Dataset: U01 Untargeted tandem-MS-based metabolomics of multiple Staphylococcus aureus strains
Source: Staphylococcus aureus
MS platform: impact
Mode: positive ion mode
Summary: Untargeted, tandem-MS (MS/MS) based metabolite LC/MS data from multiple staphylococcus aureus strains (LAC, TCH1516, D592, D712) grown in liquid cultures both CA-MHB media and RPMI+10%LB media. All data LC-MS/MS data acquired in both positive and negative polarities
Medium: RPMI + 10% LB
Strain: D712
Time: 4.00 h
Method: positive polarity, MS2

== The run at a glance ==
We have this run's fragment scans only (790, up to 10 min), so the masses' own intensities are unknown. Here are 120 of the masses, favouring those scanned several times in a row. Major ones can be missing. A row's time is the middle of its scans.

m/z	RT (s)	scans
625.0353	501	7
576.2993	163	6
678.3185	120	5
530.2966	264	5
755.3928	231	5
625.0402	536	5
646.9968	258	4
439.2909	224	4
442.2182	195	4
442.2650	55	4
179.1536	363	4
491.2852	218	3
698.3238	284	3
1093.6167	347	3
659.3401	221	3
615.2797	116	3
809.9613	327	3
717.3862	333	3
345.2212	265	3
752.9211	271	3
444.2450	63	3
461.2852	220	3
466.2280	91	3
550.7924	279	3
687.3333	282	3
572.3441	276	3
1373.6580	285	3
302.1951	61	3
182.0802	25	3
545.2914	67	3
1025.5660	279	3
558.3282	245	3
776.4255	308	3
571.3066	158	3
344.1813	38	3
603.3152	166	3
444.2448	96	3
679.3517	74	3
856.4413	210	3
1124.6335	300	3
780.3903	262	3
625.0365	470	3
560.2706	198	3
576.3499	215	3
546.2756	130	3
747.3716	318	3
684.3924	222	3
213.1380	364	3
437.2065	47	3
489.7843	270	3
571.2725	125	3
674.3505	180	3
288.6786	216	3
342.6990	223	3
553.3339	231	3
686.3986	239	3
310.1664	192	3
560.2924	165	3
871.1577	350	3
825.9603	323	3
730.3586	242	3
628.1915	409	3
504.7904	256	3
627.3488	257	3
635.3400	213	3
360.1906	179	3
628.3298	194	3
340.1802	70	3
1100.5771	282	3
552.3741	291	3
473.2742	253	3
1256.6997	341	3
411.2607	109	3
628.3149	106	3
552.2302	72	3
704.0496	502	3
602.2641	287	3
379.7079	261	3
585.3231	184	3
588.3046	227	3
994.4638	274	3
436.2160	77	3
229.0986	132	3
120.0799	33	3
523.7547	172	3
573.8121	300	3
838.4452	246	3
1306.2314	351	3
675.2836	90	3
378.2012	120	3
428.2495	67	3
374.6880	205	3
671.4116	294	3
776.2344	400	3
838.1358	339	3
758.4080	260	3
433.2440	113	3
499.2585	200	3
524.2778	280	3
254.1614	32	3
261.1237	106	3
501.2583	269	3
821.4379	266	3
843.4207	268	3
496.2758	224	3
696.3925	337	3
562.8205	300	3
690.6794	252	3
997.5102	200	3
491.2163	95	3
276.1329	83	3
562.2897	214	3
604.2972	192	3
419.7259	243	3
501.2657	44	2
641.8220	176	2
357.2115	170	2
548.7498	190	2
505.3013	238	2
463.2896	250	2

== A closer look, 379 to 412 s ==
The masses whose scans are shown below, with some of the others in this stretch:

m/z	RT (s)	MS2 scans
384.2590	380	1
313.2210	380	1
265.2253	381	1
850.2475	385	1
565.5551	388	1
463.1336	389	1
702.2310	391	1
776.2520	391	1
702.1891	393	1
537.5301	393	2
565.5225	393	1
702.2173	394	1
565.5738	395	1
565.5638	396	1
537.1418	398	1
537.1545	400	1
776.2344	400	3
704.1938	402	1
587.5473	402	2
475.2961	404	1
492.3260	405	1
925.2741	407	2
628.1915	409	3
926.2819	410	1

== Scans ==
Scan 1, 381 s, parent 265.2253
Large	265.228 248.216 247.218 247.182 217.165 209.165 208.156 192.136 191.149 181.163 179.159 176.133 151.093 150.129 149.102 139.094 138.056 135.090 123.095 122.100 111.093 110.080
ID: Ion formula probably C16H29N2O+. A better scan would help confirm this. Some main peaks are unassigned, so the spectrum may be mixed.

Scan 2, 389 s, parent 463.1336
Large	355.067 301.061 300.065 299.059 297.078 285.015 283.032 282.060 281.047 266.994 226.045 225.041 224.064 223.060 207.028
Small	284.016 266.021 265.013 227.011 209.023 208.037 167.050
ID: No formula scored well. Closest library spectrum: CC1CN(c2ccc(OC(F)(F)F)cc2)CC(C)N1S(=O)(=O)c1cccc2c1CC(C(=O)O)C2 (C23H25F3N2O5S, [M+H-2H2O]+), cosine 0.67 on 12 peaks; too weak to name it.

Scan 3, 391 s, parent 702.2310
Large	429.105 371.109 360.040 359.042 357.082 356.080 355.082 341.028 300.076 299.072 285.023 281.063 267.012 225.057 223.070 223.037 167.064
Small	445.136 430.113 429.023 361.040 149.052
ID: No formula scored well. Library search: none.

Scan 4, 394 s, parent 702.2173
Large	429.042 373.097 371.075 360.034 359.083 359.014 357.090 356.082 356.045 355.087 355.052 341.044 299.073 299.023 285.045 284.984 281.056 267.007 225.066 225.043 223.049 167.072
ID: Reads as siloxane background ion. A better scan would help confirm this.

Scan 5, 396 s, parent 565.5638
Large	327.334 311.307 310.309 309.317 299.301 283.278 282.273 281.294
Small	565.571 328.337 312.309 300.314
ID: Composition C36H73N2O2+; not identified further. A better scan would help confirm this.

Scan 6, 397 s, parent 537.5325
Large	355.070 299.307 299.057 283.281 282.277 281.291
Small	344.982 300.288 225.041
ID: Tentatively N-[2-(hexadecanoylamino)ethyl]hexadecanamide, CCCCCCCCCCCCCCCC(=O)NCCNC(=O)CCCCCCCCCCCCCCC or a related isomer (C34H68N2O2, [M+H]+). Likely class: Fatty Acyls. A better scan would help confirm this.
Fragment ions: m/z 282.277 C18H36NO+ | m/z 300.288 C18H38NO2+

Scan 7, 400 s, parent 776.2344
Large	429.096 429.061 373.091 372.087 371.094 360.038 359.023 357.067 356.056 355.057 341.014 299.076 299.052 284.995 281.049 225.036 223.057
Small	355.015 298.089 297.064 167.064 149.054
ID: Reads as siloxane background ion. A better scan would help confirm this.

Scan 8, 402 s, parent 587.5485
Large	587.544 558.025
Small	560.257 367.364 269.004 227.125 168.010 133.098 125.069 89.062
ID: Composition C36H72N2NaO2+; not identified further. This ion alone may not settle the call.

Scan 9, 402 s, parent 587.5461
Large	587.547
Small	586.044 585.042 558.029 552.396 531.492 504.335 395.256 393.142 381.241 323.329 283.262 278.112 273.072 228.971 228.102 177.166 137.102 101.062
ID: Composition C36H72N2NaO2+; not identified further. This ion alone may not settle the call.

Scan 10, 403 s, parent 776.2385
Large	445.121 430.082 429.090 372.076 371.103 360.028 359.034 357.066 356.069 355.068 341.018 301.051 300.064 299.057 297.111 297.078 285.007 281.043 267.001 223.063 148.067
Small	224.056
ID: Reads as siloxane background ion.

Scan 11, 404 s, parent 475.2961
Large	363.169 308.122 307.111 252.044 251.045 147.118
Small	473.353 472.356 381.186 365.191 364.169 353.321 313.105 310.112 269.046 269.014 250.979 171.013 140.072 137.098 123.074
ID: Composition C28H44O4P+; not identified further. Likely class: Organic phosphoric acids and derivatives. A better scan would help confirm this.
Fragment ions: m/z 251.045 C12H12O4P+ | m/z 353.321 C26H41+ (C2H3O4P lost) | m/z 363.169 C20H28O4P+ (C8H16 lost)

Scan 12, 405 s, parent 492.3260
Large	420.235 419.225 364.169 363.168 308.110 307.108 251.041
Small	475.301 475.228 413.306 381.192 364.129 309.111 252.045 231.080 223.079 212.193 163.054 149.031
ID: Ion formula probably C28H47NO4P+. This ion alone may not settle the call.
Fragment ions: m/z 163.054 C13H7+ | m/z 231.080 C17H11O+ | m/z 307.108 C16H20O4P+ (C12H27N lost) | m/z 363.168 C20H28O4P+ (C8H19N lost)

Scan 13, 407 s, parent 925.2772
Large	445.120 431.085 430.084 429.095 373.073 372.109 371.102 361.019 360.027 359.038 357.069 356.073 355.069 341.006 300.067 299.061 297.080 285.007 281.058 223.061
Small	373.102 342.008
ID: Reads as siloxane background ion.

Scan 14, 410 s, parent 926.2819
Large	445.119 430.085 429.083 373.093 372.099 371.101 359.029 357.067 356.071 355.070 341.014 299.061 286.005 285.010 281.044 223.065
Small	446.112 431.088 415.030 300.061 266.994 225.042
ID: Reads as siloxane background ion.

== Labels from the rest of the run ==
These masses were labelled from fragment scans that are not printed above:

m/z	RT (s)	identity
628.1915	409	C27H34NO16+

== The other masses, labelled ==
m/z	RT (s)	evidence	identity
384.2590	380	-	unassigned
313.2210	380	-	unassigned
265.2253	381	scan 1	tentatively C16H29N2O+ (the spectrum may be mixed)
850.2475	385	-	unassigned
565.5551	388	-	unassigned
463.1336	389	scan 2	unassigned
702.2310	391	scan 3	unassigned
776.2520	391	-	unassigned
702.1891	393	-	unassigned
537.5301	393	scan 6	tentatively N-[2-(hexadecanoylamino)ethyl]hexadecanamide or an isomer, C34H68N2O2 [M+H]+, usually a lab contaminant
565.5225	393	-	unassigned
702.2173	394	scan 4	probably a siloxane background ion
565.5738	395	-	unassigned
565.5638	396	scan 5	probably C36H73N2O2+
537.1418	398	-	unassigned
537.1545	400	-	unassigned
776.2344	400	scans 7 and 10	probably a siloxane background ion
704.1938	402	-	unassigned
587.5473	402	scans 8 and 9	probably C36H72N2NaO2+
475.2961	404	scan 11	probably C28H44O4P+
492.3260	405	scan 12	tentatively C28H47NO4P+
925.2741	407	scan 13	probably a siloxane background ion
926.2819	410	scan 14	probably a siloxane background ion